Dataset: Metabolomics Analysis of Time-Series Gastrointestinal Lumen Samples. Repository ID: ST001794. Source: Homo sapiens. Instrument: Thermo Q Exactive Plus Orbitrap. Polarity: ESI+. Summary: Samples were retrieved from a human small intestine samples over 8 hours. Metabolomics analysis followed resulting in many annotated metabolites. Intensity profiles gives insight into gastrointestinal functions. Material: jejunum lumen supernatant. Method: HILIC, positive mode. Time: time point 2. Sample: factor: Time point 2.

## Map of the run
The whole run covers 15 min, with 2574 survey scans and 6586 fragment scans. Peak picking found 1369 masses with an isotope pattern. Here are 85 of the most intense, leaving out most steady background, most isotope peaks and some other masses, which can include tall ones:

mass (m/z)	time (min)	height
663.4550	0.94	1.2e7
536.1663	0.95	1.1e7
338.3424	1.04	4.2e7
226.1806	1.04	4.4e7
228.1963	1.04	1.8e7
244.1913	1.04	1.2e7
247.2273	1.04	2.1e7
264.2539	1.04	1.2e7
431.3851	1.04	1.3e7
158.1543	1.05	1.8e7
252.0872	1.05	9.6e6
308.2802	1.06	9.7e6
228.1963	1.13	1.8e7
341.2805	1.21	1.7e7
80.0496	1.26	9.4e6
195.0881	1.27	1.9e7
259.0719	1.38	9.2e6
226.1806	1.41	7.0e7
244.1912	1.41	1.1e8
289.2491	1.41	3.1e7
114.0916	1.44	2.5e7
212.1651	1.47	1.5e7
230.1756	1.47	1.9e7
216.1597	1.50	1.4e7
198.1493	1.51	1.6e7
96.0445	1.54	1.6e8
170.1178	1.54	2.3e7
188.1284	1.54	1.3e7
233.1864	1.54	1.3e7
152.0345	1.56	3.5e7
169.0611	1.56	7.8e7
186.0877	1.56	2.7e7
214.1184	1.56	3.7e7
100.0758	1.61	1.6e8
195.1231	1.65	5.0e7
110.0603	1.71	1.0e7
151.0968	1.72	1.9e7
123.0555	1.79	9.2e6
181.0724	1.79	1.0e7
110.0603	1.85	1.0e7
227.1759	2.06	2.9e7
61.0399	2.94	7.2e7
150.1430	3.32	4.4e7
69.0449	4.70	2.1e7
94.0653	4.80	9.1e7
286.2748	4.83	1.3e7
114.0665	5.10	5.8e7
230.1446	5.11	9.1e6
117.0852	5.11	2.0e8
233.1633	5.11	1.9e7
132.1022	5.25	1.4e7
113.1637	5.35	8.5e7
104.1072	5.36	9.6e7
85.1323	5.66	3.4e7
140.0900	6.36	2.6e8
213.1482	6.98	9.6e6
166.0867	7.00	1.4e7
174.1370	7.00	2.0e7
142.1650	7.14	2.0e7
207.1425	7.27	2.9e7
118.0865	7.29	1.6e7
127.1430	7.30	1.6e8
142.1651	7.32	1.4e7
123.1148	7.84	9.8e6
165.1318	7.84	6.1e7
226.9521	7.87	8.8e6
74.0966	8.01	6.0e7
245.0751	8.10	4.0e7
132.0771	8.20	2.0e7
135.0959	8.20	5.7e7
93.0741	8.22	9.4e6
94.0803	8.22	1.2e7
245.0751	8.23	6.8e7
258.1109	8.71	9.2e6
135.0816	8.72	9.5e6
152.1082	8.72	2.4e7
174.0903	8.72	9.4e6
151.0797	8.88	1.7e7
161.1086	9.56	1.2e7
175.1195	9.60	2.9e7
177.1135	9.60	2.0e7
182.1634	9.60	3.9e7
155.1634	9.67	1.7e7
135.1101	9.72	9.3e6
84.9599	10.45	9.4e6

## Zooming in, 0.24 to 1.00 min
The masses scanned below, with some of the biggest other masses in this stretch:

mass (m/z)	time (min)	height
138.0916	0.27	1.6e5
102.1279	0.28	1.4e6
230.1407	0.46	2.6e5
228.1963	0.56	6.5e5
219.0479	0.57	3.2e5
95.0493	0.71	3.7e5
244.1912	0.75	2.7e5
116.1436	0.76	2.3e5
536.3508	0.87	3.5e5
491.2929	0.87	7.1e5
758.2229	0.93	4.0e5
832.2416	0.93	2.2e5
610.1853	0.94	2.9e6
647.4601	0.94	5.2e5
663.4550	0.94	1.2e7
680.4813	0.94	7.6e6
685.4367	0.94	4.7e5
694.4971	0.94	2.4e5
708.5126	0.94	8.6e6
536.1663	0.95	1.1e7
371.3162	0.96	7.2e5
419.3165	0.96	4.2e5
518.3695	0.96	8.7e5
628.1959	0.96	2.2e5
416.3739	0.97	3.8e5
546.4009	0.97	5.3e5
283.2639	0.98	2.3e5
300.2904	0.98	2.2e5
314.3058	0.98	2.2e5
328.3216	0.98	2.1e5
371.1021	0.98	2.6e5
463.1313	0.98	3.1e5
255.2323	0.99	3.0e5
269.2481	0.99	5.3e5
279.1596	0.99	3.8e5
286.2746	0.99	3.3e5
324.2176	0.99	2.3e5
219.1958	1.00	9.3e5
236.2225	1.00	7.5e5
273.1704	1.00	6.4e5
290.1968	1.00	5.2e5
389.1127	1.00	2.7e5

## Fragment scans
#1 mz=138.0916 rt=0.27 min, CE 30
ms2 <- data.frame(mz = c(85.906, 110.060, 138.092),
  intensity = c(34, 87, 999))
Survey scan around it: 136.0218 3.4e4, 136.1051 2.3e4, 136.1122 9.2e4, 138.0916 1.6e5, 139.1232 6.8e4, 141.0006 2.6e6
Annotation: C8H12NO+; most likely C8H11NO as [M+H]+. No structure assigned. This scan alone may not settle the call. (p = 0.74).
Possible structures for C8H11NO [M+H]+ (probability): o-phenetidine, CCOc1ccccc1N 28% | p-phenetidine, CCOc1ccc(N)cc1 6% | 3-ethoxyaniline, CCOc1cccc(N)c1 6% | not listed 60%
Peaks: 138.092 = precursor | 110.060 = C6H8NO+ (loss of C2H4)

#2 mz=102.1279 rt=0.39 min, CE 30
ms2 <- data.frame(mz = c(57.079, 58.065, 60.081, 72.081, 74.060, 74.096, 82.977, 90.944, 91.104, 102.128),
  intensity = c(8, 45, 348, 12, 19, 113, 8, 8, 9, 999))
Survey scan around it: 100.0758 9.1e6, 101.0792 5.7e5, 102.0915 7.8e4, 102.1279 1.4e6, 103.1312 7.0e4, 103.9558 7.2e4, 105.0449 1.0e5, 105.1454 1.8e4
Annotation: The ion is C6H16N+. (p = 1.00). Class: Organonitrogen compounds.
Peaks: 102.128 = precursor | 74.096 = C4H12N+ (loss of C2H4) | 60.081 = C3H10N+ (loss of C3H6) | 58.065 = C3H8N+ (loss of C3H8)

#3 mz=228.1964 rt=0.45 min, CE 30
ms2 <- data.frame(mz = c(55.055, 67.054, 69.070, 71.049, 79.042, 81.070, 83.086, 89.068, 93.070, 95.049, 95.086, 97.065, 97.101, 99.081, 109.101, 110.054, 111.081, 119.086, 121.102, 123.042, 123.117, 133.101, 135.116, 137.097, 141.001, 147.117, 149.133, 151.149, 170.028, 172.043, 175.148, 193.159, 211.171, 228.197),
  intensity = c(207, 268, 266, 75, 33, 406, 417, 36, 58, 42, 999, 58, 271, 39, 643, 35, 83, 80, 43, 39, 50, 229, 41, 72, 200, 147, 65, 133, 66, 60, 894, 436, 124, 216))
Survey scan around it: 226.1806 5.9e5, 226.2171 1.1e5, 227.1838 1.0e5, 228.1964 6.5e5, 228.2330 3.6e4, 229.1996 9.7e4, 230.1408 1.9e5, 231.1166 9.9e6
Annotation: The ion is C13H26NO2+. (p = 1.00).
Peaks: 228.197 = precursor | 211.171 = C13H23O2+ (loss of NH3) | 193.159 = C13H21O+ (loss of H2O + NH3) | 175.148 = C13H19+ (loss of 2 H2O + NH3) | 151.149 = C11H19+ (loss of C2H7NO2) | 149.133 = C11H17+ | 147.117 = C11H15+ | 135.116 = C10H15+ | 133.101 = C10H13+ | 123.117 = C9H15+ | 121.102 = C9H13+ | 119.086 = C9H11+ | 111.081 = C7H11O+ | 109.101 = C8H13+ | 97.101 = C7H13+ | 97.065 = C6H9O+ | 95.086 = C7H11+ | 95.049 = C6H7O+ | 93.070 = C7H9+ | 83.086 = C6H11+ | 81.070 = C6H9+ | 71.049 = C4H7O+ | 69.070 = C5H9+ | 67.054 = C5H7+ | 55.055 = C4H7+

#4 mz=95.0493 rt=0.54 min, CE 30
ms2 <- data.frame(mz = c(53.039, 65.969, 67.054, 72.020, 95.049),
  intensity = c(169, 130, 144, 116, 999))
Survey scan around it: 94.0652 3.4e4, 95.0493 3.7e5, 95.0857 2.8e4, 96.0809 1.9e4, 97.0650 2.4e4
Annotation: The ion is C6H7O+. (p = 0.96).
Possible structures (probability): 2-propa-1,2-dienylcyclopropan-1-one, C=C=CC1CC1=O as [M+H]+ 12% | 2-ethynylbut-3-enal, C#CC(C=C)C=O as [M+H]+ 6% | 5-Methylfurfuryl alcohol, Cc1ccc(CO)o1 as [M+H-H2O]+ 4% | not listed 78%
Peaks: 95.049 = precursor | 67.054 = C5H7+ (loss of CO) | 53.039 = C4H5+ (loss of C2H2O)

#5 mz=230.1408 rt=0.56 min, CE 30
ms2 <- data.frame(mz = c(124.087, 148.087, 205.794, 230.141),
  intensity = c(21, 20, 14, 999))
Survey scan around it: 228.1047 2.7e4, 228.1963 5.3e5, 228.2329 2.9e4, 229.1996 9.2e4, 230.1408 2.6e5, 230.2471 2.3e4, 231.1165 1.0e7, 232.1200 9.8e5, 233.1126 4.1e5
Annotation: The ion is C12H16N5+. This scan alone may not settle the call. (p = 0.98).
Peaks: 230.141 = precursor | 148.087 = C8H10N3+ (loss of C4H6N2) | 124.087 = C6H10N3+

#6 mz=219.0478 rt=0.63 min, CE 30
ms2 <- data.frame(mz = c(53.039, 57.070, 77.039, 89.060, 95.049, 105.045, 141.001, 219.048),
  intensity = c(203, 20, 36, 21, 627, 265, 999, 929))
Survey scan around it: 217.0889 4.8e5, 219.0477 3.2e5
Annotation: C12H11O2S+; most likely C12H10O2S as [M+H]+. No structure assigned. (p = 1.00).
Possible structures for C12H10O2S [M+H]+ (probability): Diphenylsulfone, O=S(=O)(c1ccccc1)c1ccccc1 45% | not listed 55%
Peaks: 219.048 = precursor | 141.001 = C6H5O2S+ (loss of C6H6) | 95.049 = C6H7O+ | 53.039 = C4H5+

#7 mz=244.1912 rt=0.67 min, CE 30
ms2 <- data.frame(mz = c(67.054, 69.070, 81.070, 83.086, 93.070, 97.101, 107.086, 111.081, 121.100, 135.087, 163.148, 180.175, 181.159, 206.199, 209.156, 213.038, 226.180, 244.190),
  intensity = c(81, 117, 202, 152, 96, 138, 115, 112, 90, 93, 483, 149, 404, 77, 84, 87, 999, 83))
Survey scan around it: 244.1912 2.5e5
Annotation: The ion is C13H26NO3+. (p = 1.00).
Peaks: 244.190 = precursor | 226.180 = C13H24NO2+ (loss of H2O) | 181.159 = C12H21O+ (loss of CH5NO2) | 180.175 = C12H22N+ (loss of CH2O2 + H2O) | 163.148 = C12H19+ | 111.081 = C7H11O+ | 107.086 = C8H11+ | 97.101 = C7H13+ | 93.070 = C7H9+ | 83.086 = C6H11+ | 81.070 = C6H9+ | 69.070 = C5H9+ | 67.054 = C5H7+

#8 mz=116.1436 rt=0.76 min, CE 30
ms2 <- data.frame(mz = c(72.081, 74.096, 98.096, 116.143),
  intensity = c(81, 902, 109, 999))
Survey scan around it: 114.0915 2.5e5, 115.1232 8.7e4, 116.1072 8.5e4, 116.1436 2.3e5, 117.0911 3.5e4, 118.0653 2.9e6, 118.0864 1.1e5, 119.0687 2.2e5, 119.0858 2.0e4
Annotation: C7H18N+; most likely C7H17N as [M+H]+. No structure assigned. (p = 0.90).
Possible structures for C7H17N [M+H]+ (probability): CCCN(CC)CC 37% | N-methyl-N-propylpropan-1-amine, CCCN(C)CCC 18% | N-methyl-N-propan-2-ylpropan-1-amine, CCCN(C)C(C)C 11% | not listed 34%
Peaks: 116.143 = precursor | 74.096 = C4H12N+ (loss of C3H6) | 72.081 = C4H10N+ (loss of C3H8)

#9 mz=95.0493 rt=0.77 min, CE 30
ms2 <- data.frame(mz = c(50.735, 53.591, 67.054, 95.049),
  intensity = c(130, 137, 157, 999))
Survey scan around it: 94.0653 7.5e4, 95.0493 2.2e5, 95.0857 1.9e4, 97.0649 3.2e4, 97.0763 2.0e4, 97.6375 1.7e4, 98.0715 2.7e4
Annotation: The ion is C6H7O+. This scan alone may not settle the call.

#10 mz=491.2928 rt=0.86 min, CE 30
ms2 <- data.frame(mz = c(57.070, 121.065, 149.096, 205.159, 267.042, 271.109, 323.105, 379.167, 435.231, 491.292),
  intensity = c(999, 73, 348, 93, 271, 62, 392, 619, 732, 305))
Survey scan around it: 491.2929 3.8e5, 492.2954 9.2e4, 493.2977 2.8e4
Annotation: C28H44O5P+; most likely C28H43O5P as [M+H]+. No structure assigned. (p = 0.97).
Peaks: 491.292 = precursor | 435.231 = C24H36O5P+ (loss of C4H8) | 379.167 = C20H28O5P+ | 323.105 = C16H20O5P+ | 267.042 = C12H12O5P+ | 205.159 = C14H21O+ | 149.096 = C10H13O+ | 121.065 = C8H9O+ | 57.070 = C4H9+

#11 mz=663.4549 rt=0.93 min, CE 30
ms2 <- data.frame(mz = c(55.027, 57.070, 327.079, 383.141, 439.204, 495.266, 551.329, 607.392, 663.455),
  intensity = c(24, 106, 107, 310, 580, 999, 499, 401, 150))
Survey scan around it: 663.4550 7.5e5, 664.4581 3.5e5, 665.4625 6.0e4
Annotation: C42H63O4P, seen as [M+H]+. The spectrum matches Tris(2,4-di-tert-butylphenyl)phosphate, c1c(C(C)(C)C)ccc(OP(=O)(Oc2ccc(C(C)(C)C)cc2C(C)(C)C)Oc2ccc(C(C)(C)C)cc2C(C)(C)C)c1C(C)(C)C (MSI level 2). Regioisomers cannot be ruled out by MS2.
Peaks: 663.455 = precursor | 607.392 = C38H56O4P+ (loss of C4H8) | 551.329 = C34H48O4P+ | 495.266 = C30H40O4P+ | 439.204 = C26H32O4P+ | 383.141 = C22H24O4P+

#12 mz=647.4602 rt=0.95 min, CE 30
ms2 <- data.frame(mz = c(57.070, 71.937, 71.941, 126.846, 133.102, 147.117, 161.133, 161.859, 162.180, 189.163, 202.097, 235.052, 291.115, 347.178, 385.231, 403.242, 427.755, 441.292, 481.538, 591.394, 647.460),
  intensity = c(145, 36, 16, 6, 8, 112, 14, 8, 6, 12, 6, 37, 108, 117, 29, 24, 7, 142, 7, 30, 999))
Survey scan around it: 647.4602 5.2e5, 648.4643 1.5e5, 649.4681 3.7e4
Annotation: C42H64O3P+; most likely C42H63O3P as [M+H]+. No structure assigned. (p = 0.94).
Peaks: 647.460 = precursor | 403.242 = C24H36O3P+ | 347.178 = C20H28O3P+ | 291.115 = C16H20O3P+ | 235.052 = C12H12O3P+ | 189.163 = C14H21+ | 161.133 = C12H17+ | 147.117 = C11H15+ | 133.102 = C10H13+ | 57.070 = C4H9+

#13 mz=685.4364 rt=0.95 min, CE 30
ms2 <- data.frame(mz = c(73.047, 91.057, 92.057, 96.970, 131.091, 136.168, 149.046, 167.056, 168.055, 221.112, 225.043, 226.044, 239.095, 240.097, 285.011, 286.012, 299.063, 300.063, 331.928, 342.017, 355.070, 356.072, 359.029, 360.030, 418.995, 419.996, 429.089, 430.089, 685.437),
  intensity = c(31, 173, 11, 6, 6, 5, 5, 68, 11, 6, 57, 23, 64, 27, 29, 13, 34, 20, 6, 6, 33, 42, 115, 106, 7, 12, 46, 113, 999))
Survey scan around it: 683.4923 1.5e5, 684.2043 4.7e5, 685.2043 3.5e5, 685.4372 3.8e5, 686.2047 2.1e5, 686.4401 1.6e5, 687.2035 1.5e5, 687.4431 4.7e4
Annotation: Appears at about the same time as scan 11, and together they fit one molecule, C42H63O4P, as [M+H]+ there and [M+Na]+ here. Without that clue: Reads as siloxane background ion. (p = 0.95)

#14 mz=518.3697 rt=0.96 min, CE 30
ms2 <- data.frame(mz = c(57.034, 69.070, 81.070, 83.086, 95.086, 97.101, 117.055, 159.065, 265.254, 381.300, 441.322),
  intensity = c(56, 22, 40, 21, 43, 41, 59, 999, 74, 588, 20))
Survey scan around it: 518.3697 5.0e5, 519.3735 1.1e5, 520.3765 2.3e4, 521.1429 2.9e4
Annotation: C27H52NO8+; most likely C27H48O8 as [M+NH4]+. No structure assigned. (p = 1.00).
Possible structures for C27H48O8 [M+NH4]+ (probability): 2,3-diacetyloxypropyl 12-acetyloxyoctadecanoate, CCCCCCC(CCCCCCCCCCC(=O)OCC(COC(C)=O)OC(C)=O)OC(C)=O 45% | 1,3-diacetyloxypropan-2-yl 12-acetyloxyoctadecanoate, CCCCCCC(CCCCCCCCCCC(=O)OC(COC(C)=O)COC(C)=O)OC(C)=O 7% | CCCCCCCC(CCCCCCCCCC(=O)OCC(COC(C)=O)OC(C)=O)OC(C)=O 6% | 2,3-diacetyloxypropyl 9-acetyloxyoctadecanoate, CCCCCCCCCC(CCCCCCCC(=O)OCC(COC(C)=O)OC(C)=O)OC(C)=O 4% | 1,3-diacetyloxypropan-2-yl 10-acetyloxyoctadecanoate, CCCCCCCCC(CCCCCCCCC(=O)OC(COC(C)=O)COC(C)=O)OC(C)=O 3% | not listed 35%
Peaks: 381.300 = C23H41O4+ | 265.254 = C18H33O+ | 159.065 = C7H11O4+ | 117.055 = C5H9O3+ | 97.101 = C7H13+ | 95.086 = C7H11+ | 57.034 = C3H5O+

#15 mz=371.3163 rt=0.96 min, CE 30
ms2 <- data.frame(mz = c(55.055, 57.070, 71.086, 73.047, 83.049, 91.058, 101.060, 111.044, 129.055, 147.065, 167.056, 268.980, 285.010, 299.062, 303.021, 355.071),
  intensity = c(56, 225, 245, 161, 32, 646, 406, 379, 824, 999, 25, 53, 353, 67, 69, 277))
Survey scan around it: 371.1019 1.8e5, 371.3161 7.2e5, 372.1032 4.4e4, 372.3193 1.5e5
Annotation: [M+H]+ of C22H42O4; best candidate, uncertain: Di(2-ethylhexyl) adipate, CCCCC(CC)COC(=O)CCCCC(=O)OCC(CC)CCCC. (p = 0.63). Class: Fatty Acyls.
Possible structures for C22H42O4 [M+H]+ (probability): Di(2-ethylhexyl) adipate, CCCCC(CC)COC(=O)CCCCC(=O)OCC(CC)CCCC 63% | Dioctyl adipate, CCCCCCCCOC(=O)CCCCC(=O)OCCCCCCCC 7% | not listed 30%
Peaks: 147.065 = C6H11O4+ | 129.055 = C6H9O3+ | 111.044 = C6H7O2+ | 101.060 = C5H9O2+ | 71.086 = C5H11+ | 57.070 = C4H9+ | 55.055 = C4H7+

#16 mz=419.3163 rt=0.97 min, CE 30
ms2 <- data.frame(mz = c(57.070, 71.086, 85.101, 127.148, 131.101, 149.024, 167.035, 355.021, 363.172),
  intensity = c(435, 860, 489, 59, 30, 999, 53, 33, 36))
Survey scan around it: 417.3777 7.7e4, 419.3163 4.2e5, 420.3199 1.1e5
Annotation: Formula only (level 4): ion C26H43O4+; adduct uncertain.
Peaks: 167.035 = C8H7O4+ | 149.024 = C8H5O3+ | 127.148 = C9H19+ | 85.101 = C6H13+ | 71.086 = C5H11+ | 57.070 = C4H9+

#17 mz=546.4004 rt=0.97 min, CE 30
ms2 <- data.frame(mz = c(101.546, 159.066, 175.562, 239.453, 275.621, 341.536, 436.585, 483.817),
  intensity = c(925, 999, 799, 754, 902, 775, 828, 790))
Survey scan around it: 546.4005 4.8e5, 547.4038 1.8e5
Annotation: The ion is C29H56NO8+. This scan alone may not settle the call. Some main peaks are unassigned, so the spectrum may be mixed.

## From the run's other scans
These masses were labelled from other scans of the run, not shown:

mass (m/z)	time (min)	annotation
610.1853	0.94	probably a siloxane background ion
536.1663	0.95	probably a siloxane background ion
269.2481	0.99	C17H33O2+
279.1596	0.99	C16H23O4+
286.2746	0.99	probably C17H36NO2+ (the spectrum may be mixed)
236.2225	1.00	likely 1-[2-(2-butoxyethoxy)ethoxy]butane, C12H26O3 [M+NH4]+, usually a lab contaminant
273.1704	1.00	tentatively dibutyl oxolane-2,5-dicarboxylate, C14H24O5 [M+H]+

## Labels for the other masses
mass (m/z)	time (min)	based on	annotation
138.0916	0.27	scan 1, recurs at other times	probably C8H11NO [M+H]+ (perhaps background, or a peak's tail)
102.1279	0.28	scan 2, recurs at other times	C6H16N+ (perhaps background, or a peak's tail)
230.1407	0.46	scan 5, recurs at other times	probably C12H16N5+ (perhaps background, or a peak's tail)
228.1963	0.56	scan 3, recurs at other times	C13H26NO2+ (perhaps background, or a peak's tail)
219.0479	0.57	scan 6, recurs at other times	probably C12H10O2S [M+H]+ (perhaps background, or a peak's tail)
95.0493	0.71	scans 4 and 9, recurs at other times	C6H7O+ (perhaps background, or a peak's tail)
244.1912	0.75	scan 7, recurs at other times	C13H26NO3+ (perhaps background, or a peak's tail)
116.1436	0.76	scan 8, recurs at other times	probably C7H17N [M+H]+ (perhaps background, or a peak's tail)
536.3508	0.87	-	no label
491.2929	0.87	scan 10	probably C28H43O5P [M+H]+
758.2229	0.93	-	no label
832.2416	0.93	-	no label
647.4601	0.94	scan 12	probably C42H63O3P [M+H]+
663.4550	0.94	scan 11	putatively Tris(2,4-di-tert-butylphenyl)phosphate, C42H63O4P [M+H]+, usually a lab contaminant
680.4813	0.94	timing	probably [M+NH4]+ of the molecule that gives 663.4550 (putatively Tris(2,4-di-tert-butylphenyl)phosphate), usually a lab contaminant
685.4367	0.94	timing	probably [M+Na]+ of the molecule that gives 663.4550 (putatively Tris(2,4-di-tert-butylphenyl)phosphate), usually a lab contaminant
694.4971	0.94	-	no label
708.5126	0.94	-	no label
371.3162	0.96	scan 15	tentatively Di(2-ethylhexyl) adipate, C22H42O4 [M+H]+, usually a lab contaminant
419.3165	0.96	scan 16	C26H43O4+
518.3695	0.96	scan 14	probably C27H48O8 [M+NH4]+
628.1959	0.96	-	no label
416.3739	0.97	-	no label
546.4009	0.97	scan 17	probably C29H56NO8+ (the spectrum may be mixed)
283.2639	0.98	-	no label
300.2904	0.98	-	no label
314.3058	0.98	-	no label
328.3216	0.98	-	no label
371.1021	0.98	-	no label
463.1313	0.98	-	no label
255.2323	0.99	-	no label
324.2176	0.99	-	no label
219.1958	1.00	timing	probably [M+H]+ of the molecule that gives 236.2225 (likely 1-[2-(2-butoxyethoxy)ethoxy]butane), usually a lab contaminant
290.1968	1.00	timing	probably [M+NH4]+ of the molecule that gives 273.1704 (tentatively dibutyl oxolane-2,5-dicarboxylate)
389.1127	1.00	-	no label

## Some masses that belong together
- At 0.94 min, 3 masses probably come from one molecule, putatively Tris(2,4-di-tert-butylphenyl)phosphate (C42H63O4P), usually a lab contaminant: 663.4550 [M+H]+, 685.4367 [M+Na]+ and 680.4813 [M+NH4]+.
- At 1.00 min, 2 masses probably come from one molecule, likely 1-[2-(2-butoxyethoxy)ethoxy]butane (C12H26O3), usually a lab contaminant: 236.2225 [M+NH4]+ and 219.1958 [M+H]+.
- At 1.00 min, 2 masses probably come from one molecule, tentatively dibutyl oxolane-2,5-dicarboxylate (C14H24O5): 273.1704 [M+H]+ and 290.1968 [M+NH4]+.